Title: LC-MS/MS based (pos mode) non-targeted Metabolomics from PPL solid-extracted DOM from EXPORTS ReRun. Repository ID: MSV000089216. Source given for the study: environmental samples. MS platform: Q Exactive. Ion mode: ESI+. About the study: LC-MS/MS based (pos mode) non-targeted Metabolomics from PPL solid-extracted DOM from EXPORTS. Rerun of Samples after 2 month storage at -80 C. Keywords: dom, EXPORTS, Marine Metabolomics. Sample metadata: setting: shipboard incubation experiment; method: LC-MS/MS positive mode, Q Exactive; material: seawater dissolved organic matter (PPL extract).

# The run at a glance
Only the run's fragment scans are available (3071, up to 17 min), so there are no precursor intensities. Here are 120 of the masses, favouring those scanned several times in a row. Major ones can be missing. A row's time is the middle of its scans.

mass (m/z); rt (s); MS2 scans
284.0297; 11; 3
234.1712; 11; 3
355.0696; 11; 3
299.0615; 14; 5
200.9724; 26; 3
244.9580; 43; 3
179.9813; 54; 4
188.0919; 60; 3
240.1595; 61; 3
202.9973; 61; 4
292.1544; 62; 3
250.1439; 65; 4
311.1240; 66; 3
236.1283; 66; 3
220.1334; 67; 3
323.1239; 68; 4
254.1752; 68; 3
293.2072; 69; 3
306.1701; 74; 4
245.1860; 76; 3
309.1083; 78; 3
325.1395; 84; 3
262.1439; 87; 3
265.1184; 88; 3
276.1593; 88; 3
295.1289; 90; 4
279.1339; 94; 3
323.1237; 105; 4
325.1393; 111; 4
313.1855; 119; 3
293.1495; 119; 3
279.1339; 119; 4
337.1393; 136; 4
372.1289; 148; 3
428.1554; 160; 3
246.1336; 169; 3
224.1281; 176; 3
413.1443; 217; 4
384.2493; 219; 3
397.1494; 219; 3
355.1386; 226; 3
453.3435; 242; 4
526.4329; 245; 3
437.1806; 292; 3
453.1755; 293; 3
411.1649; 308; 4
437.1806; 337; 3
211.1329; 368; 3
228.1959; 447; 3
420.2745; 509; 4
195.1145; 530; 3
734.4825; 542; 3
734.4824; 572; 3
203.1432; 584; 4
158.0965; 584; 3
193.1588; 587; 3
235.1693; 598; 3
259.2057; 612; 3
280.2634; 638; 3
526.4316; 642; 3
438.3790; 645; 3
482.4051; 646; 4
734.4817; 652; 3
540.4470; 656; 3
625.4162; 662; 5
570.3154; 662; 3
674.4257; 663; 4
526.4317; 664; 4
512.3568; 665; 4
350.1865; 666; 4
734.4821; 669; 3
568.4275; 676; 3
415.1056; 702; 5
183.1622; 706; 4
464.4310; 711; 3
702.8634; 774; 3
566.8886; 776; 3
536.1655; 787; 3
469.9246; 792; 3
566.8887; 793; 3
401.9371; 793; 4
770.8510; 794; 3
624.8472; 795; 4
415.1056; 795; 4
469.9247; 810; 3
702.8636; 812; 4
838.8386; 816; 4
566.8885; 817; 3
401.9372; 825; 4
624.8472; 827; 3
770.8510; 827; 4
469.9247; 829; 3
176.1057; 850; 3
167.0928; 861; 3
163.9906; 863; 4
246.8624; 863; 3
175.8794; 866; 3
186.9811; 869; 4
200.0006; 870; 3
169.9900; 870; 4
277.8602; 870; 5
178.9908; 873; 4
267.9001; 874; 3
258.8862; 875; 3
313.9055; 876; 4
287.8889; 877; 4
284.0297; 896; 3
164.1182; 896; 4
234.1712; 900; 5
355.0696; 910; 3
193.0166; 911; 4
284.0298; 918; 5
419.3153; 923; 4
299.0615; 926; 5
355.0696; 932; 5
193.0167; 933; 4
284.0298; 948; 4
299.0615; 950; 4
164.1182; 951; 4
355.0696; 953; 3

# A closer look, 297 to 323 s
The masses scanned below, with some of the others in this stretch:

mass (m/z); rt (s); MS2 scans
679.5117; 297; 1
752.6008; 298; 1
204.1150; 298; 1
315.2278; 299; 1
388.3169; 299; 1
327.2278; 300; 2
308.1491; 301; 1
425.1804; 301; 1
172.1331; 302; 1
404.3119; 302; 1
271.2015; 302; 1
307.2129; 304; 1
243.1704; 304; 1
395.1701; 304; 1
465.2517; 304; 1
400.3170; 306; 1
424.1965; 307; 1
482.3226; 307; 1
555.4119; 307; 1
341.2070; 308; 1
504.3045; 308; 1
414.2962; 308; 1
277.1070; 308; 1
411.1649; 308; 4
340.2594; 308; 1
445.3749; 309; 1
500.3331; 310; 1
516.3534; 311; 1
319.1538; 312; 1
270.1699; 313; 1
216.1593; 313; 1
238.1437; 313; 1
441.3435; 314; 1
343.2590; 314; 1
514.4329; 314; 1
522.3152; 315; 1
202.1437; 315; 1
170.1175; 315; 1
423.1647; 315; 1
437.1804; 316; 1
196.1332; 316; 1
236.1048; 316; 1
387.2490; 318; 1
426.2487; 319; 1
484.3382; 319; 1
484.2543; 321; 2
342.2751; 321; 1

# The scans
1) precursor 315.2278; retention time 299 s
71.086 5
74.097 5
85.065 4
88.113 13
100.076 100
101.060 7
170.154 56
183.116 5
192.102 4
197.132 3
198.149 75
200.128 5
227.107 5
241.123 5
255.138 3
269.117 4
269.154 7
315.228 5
C16H31N2O4+; most likely C16H30N2O4 as [M+H]+. No structure assigned.
Peak formulas, by exact mass:
- 71.086 C5H11+
- 74.097 C4H12N+
- 88.113 C5H14N+
- 100.076 C5H10NO+
- 101.060 C5H9O2+
- 170.154 C10H20NO+
- 198.149 C11H20NO2+
- 200.128 C10H18NO3+
- 315.228 precursor

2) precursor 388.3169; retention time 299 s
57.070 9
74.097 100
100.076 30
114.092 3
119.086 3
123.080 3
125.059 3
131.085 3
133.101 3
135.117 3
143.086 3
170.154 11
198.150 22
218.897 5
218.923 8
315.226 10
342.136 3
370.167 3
Ion formula probably C20H42N3O4+.
Peak formulas, by exact mass:
- 57.070 C4H9+
- 74.097 C4H12N+
- 100.076 C5H10NO+
- 170.154 C10H20NO+
- 198.150 C11H20NO2+

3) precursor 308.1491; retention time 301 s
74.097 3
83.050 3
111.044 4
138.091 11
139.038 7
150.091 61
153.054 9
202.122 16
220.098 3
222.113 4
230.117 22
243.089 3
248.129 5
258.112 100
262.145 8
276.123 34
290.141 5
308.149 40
C16H22NO5+; most likely C16H21NO5 as [M+H]+. No structure assigned.
Peak formulas, by exact mass:
- 138.091 C8H12NO+
- 139.038 C7H7O3+
- 150.091 C9H12NO+
- 153.054 C8H9O3+
- 230.117 C14H16NO2+
- 248.129 C14H18NO3+
- 258.112 C15H16NO3+
- 262.145 C15H20NO3+
- 308.149 precursor

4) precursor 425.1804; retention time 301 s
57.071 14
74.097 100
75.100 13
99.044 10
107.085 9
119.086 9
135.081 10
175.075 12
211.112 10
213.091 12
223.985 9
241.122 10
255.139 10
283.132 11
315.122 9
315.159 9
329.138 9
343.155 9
Ion formula probably C21H29O9+. Much of the strong signal is not assigned to this ion.

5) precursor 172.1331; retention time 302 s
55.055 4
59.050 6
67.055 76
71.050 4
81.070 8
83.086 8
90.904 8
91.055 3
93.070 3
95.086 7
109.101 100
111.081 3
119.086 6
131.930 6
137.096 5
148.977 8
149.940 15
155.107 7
The ion is C9H18NO2+.
Peak formulas, by exact mass:
- 59.050 C3H7O+
- 67.055 C5H7+
- 81.070 C6H9+
- 83.086 C6H11+
- 95.086 C7H11+
- 109.101 C8H13+
- 119.086 C9H11+
- 137.096 C9H13O+
- 155.107 C9H15O2+

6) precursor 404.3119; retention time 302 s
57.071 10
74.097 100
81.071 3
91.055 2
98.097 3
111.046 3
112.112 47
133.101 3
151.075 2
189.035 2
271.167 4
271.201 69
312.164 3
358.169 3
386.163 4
By mass alone: 112.112 C7H14N+, 74.097 C4H12N+. No formula scored well. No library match.

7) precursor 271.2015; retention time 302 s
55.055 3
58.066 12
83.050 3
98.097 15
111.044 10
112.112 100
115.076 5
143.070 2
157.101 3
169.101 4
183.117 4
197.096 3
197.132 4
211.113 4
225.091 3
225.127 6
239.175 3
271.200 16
C14H27N2O3+; most likely C14H26N2O3 as [M+H]+. No structure assigned.
Peak formulas, by exact mass:
- 58.066 C3H8N+
- 98.097 C6H12N+
- 111.044 C6H7O2+
- 112.112 C7H14N+
- 115.076 C6H11O2+
- 271.200 precursor

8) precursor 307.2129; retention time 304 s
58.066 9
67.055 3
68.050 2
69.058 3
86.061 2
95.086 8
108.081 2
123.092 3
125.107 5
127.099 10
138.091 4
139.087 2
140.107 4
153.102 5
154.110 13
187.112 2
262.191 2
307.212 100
The ion at 154.110 would be the monomer if this is a proton-bound dimer. Neutral losses: CH3NO to 262.191. By mass alone: 153.102 C8H13N2O+, 140.107 C8H14NO+, 139.087 C7H11N2O+, 138.091 C8H12NO+, 125.107 C7H13N2+, 123.092 C7H11N2+, 108.081 C7H10N+, 95.086 C7H11+, 86.061 C4H8NO+, 68.050 C4H6N+, 67.055 C5H7+. No formula scored well. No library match.

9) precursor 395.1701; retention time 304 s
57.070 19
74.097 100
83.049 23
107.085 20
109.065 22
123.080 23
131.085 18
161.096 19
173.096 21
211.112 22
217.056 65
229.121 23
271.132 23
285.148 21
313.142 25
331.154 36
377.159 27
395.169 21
C20H27O8+; most likely C20H26O8 as [M+H]+. No structure assigned.
Ranked candidates for C20H26O8 [M+H]+:
- Glaucarubolone, CC1=CC(=O)C(O)C2(C)C1CC1OC(=O)C(O)C3C(C)C(O)C4(O)OCC13C42 (0.13)
- CC1=CC(=O)CC2(C)C1CC1OC(=O)C(O)C3(O)C4(C)OCC13C2C(O)C4O (0.03)
- other (0.84)
Peak formulas, by exact mass:
- 57.070 C4H9+
- 83.049 C5H7O+
- 107.085 C8H11+
- 109.065 C7H9O+
- 123.080 C8H11O+
- 131.085 C10H11+
- 161.096 C11H13O+
- 173.096 C12H13O+
- 211.112 C15H15O+
- 331.154 C19H23O5+
- 395.169 precursor

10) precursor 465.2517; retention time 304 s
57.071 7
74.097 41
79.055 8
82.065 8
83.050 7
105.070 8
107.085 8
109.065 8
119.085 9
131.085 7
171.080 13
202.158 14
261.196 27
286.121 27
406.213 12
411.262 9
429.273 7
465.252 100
By mass alone: 131.085 C10H11+, 119.085 C9H11+, 109.065 C7H9O+, 107.085 C8H11+, 83.050 C5H7O+, 82.065 C5H8N+, 79.055 C6H7+, 74.097 C4H12N+, 57.071 C4H9+. No formula scored well. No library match.

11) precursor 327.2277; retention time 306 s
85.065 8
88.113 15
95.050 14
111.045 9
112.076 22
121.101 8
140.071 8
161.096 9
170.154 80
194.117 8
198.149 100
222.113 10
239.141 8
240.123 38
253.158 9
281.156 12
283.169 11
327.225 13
C17H31N2O4+; most likely C17H30N2O4 as [M+H]+. No structure assigned.
Peak formulas, by exact mass:
- 85.065 C5H9O+
- 88.113 C5H14N+
- 95.050 C6H7O+
- 111.045 C6H7O2+
- 112.076 C6H10NO+
- 121.101 C9H13+
- 140.071 C7H10NO2+
- 161.096 C11H13O+
- 170.154 C10H20NO+
- 194.117 C11H16NO2+
- 198.149 C11H20NO2+
- 240.123 C12H18NO4+
- 327.225 precursor

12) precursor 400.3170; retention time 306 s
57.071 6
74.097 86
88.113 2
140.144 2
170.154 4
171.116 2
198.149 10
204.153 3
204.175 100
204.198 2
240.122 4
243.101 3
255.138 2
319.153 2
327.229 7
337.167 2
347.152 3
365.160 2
Tentative formulas, best first: C21H42N3O4+, score 0.67. Top candidate: [M+H]+ of C21H41N3O4. Under C21H42N3O4+: assigned product ions: 327.229 C17H31N2O4+, 204.175 C14H22N+, 198.149 C11H20NO2+, 74.097 C4H12N+, 57.071 C4H9+. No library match.

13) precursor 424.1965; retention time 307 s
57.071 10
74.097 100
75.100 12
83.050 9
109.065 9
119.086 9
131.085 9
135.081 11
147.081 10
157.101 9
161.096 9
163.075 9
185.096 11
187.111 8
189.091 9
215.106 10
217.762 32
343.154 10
Ion formula probably C21H30NO8+.
Peak formulas, by exact mass:
- 57.071 C4H9+
- 83.050 C5H7O+
- 109.065 C7H9O+
- 119.086 C9H11+
- 131.085 C10H11+
- 135.081 C9H11O+
- 147.081 C10H11O+
- 157.101 C12H13+
- 161.096 C11H13O+
- 163.075 C10H11O2+
- 185.096 C13H13O+
- 187.111 C13H15O+
- 189.091 C12H13O2+
- 215.106 C14H15O2+
- 343.154 C20H23O5+

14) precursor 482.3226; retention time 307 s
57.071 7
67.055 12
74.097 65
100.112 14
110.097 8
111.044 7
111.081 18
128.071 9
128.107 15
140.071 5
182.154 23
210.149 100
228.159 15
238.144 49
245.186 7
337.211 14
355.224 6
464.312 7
Ion formula probably C25H44N3O6+.
Peak formulas, by exact mass:
- 57.071 C4H9+
- 67.055 C5H7+
- 74.097 C4H12N+
- 100.112 C6H14N+
- 110.097 C7H12N+
- 111.044 C6H7O2+
- 111.081 C7H11O+
- 128.071 C6H10NO2+
- 128.107 C7H14NO+
- 140.071 C7H10NO2+
- 182.154 C11H20NO+
- 210.149 C12H20NO2+
- 228.159 C12H22NO3+
- 238.144 C13H20NO3+
- 245.186 C12H25N2O3+
- 355.224 C18H31N2O5+
- 464.312 C25H42N3O5+

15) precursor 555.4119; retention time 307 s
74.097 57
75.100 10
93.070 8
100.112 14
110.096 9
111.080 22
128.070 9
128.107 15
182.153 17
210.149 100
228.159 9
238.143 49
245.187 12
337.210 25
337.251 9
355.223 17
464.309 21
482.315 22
Ion formula probably C29H55N4O6+. Another ion of the same compound would help confirm this.
Peak formulas, by exact mass:
- 74.097 C4H12N+
- 93.070 C7H9+
- 100.112 C6H14N+
- 110.096 C7H12N+
- 111.080 C7H11O+
- 128.070 C6H10NO2+
- 128.107 C7H14NO+
- 210.149 C12H20NO2+
- 228.159 C12H22NO3+
- 238.143 C11H18N4O2+•
- 245.187 C12H25N2O3+

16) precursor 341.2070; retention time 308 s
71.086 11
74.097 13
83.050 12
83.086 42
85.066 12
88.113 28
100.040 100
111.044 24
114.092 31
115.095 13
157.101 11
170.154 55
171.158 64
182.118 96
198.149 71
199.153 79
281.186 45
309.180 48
C17H29N2O5+; most likely C17H28N2O5 as [M+H]+. No structure assigned. This scan alone may not settle the call.
Peak formulas, by exact mass:
- 71.086 C5H11+
- 74.097 C4H12N+
- 83.050 C5H7O+
- 83.086 C6H11+
- 85.066 C5H9O+
- 88.113 C5H14N+
- 100.040 C4H6NO2+
- 111.044 C6H7O2+
- 114.092 C6H12NO+
- 157.101 C12H13+
- 170.154 C10H20NO+
- 182.118 C10H16NO2+
- 198.149 C11H20NO2+

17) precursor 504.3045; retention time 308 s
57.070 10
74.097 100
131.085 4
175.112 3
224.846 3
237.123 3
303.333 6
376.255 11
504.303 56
Ion formula probably C25H43N3NaO6+. Another ion of the same compound would help confirm this.
Peak formulas, by exact mass:
- 57.070 C4H9+
- 74.097 C4H12N+
- 504.303 precursor

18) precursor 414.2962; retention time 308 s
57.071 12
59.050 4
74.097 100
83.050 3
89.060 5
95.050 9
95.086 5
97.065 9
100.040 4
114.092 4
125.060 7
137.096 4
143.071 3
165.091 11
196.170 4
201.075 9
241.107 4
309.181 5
C21H40N3O5+; most likely C21H39N3O5 as [M+H]+. No structure assigned. This scan alone may not settle the call.
Peak formulas, by exact mass:
- 57.071 C4H9+
- 59.050 C3H7O+
- 74.097 C4H12N+
- 95.050 C6H7O+
- 95.086 C7H11+
- 97.065 C6H9O+
- 125.060 C7H9O2+
- 165.091 C10H13O2+
- 196.170 C12H22NO+
- 241.107 C12H17O5+

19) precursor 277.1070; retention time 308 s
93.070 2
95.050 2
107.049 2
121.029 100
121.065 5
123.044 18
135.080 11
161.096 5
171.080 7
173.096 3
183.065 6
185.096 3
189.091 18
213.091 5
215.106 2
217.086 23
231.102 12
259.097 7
C15H17O5+; most likely C15H16O5 as [M+H]+. No structure assigned.
Peak formulas, by exact mass:
- 121.029 C7H5O2+
- 121.065 C8H9O+
- 123.044 C7H7O2+
- 135.080 C9H11O+
- 161.096 C11H13O+
- 171.080 C12H11O+
- 183.065 C9H11O4+
- 189.091 C12H13O2+
- 213.091 C14H13O2+
- 217.086 C13H13O3+
- 231.102 C14H15O3+
- 259.097 C15H15O4+

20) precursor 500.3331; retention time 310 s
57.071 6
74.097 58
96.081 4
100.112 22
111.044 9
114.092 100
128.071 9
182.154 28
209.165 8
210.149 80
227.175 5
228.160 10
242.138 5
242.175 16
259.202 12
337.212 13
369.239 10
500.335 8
C25H46N3O7+; most likely C25H45N3O7 as [M+H]+. No structure assigned. Likely class: Fatty Acyls.
Peak formulas, by exact mass:
- 57.071 C4H9+
- 74.097 C4H12N+
- 96.081 C6H10N+
- 100.112 C6H14N+
- 111.044 C6H7O2+
- 114.092 C6H12NO+
- 128.071 C6H10NO2+
- 182.154 C11H20NO+
- 209.165 C12H21N2O+
- 210.149 C12H20NO2+
- 227.175 C12H23N2O2+
- 228.160 C12H22NO3+
- 259.202 C13H27N2O3+
- 337.212 C18H29N2O4+
- 369.239 C19H33N2O5+
- 500.335 precursor

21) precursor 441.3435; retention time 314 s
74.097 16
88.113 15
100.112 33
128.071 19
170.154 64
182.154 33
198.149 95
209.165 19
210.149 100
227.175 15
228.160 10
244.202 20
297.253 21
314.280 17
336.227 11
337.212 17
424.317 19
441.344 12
C23H45N4O4+; most likely C23H44N4O4 as [M+H]+. No structure assigned.
Peak formulas, by exact mass:
- 74.097 C4H12N+
- 88.113 C5H14N+
- 100.112 C6H14N+
- 128.071 C6H10NO2+
- 170.154 C10H20NO+
- 182.154 C11H20NO+
- 198.149 C11H20NO2+
- 209.165 C12H21N2O+
- 210.149 C12H20NO2+
- 227.175 C12H23N2O2+
- 228.160 C12H22NO3+
- 244.202 C12H26N3O2+
- 314.280 C17H36N3O2+
- 424.317 C23H42N3O4+
- 441.344 precursor

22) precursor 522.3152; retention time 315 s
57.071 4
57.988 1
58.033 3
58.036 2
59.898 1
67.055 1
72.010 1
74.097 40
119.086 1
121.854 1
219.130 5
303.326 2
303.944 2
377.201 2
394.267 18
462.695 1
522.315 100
Appears at about the same time as scan 20, and the two masses fit one molecule, C25H45N3O7, as [M+H]+ there and [M+Na]+ here. So this ion is probably C25H45N3NaO7+.
Peak formulas, by exact mass:
- 57.071 C4H9+
- 74.097 C4H12N+
- 522.315 precursor

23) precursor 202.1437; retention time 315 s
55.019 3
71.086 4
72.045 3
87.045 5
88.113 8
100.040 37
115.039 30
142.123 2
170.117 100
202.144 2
The ion is C10H20NO3+. Likely class: Fatty Acyls.
Peak formulas, by exact mass:
- 71.086 C5H11+
- 87.045 C4H7O2+
- 88.113 C5H14N+
- 100.040 C4H6NO2+
- 115.039 C5H7O3+
- 170.117 C9H16NO2+
- 202.144 precursor

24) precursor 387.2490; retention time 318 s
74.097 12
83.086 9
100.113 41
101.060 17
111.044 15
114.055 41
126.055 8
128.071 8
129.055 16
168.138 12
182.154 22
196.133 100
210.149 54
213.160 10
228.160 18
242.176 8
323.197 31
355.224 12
C19H35N2O6+; most likely C19H34N2O6 as [M+H]+. No structure assigned.
Peak formulas, by exact mass:
- 74.097 C4H12N+
- 83.086 C6H11+
- 100.113 C6H14N+
- 101.060 C5H9O2+
- 111.044 C6H7O2+
- 114.055 C5H8NO2+
- 126.055 C6H8NO2+
- 128.071 C6H10NO2+
- 129.055 C6H9O3+
- 168.138 C10H18NO+
- 182.154 C11H20NO+
- 196.133 C11H18NO2+
- 210.149 C12H20NO2+
- 213.160 C11H21N2O2+
- 228.160 C12H22NO3+
- 242.176 C13H24NO3+
- 323.197 C17H27N2O4+
- 355.224 C18H31N2O5+

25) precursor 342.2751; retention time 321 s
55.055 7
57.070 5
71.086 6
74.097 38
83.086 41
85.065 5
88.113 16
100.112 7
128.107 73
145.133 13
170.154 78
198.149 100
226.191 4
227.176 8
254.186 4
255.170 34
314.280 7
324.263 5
C18H36N3O3+; most likely C18H35N3O3 as [M+H]+. No structure assigned.
Peak formulas, by exact mass:
- 55.055 C4H7+
- 57.070 C4H9+
- 71.086 C5H11+
- 74.097 C4H12N+
- 83.086 C6H11+
- 85.065 C5H9O+
- 88.113 C5H14N+
- 100.112 C6H14N+
- 128.107 C7H14NO+
- 145.133 C7H17N2O+
- 170.154 C10H20NO+
- 198.149 C11H20NO2+
- 227.176 C12H23N2O2+
- 255.170 C13H23N2O3+
- 314.280 C17H36N3O2+

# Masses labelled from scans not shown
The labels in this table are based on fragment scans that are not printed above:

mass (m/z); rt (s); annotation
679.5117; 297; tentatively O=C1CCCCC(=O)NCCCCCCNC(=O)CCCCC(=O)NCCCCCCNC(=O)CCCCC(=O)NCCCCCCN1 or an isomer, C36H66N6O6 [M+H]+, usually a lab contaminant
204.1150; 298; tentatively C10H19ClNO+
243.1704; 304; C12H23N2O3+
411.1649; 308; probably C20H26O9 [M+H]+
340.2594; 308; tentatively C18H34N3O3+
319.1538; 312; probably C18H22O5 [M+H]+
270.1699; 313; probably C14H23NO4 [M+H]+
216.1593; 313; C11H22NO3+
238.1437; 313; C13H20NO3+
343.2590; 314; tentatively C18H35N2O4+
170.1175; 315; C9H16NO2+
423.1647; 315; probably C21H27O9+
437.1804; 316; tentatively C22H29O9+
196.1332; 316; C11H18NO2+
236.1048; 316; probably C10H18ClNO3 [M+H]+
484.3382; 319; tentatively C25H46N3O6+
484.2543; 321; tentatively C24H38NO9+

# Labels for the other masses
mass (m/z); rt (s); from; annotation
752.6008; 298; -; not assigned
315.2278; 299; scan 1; probably C16H30N2O4 [M+H]+
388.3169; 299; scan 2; tentatively C20H42N3O4+
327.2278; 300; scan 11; probably C17H30N2O4 [M+H]+
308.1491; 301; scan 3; probably C16H21NO5 [M+H]+
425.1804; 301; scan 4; tentatively C21H29O9+ (the spectrum may be mixed)
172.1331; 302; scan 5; C9H18NO2+
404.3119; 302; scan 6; not assigned
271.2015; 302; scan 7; probably C14H26N2O3 [M+H]+
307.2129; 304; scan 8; not assigned
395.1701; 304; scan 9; probably C20H26O8 [M+H]+
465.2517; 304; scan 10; not assigned
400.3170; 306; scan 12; not assigned
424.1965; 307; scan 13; tentatively C21H30NO8+
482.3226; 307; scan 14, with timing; probably [M+H-H2O]+ of the molecule that gives 500.3331 (C25H45N3O7)
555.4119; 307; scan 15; tentatively C29H55N4O6+
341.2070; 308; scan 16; probably C17H28N2O5 [M+H]+
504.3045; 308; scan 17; tentatively C25H43N3NaO6+
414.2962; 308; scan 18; probably C21H39N3O5 [M+H]+
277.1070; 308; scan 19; probably C15H16O5 [M+H]+
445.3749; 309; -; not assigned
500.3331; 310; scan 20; probably C25H45N3O7 [M+H]+
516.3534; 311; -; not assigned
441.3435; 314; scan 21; probably C23H44N4O4 [M+H]+
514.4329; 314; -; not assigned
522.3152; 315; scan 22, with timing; probably [M+Na]+ of the molecule that gives 500.3331 (C25H45N3O7)
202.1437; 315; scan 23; C10H20NO3+
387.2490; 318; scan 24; probably C19H34N2O6 [M+H]+
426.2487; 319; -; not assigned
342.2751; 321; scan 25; probably C18H35N3O3 [M+H]+

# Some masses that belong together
- At 310 s, 3 masses probably come from one molecule, C25H45N3O7: 500.3331 [M+H]+, 522.3152 [M+Na]+ and 482.3226 [M+H-H2O]+.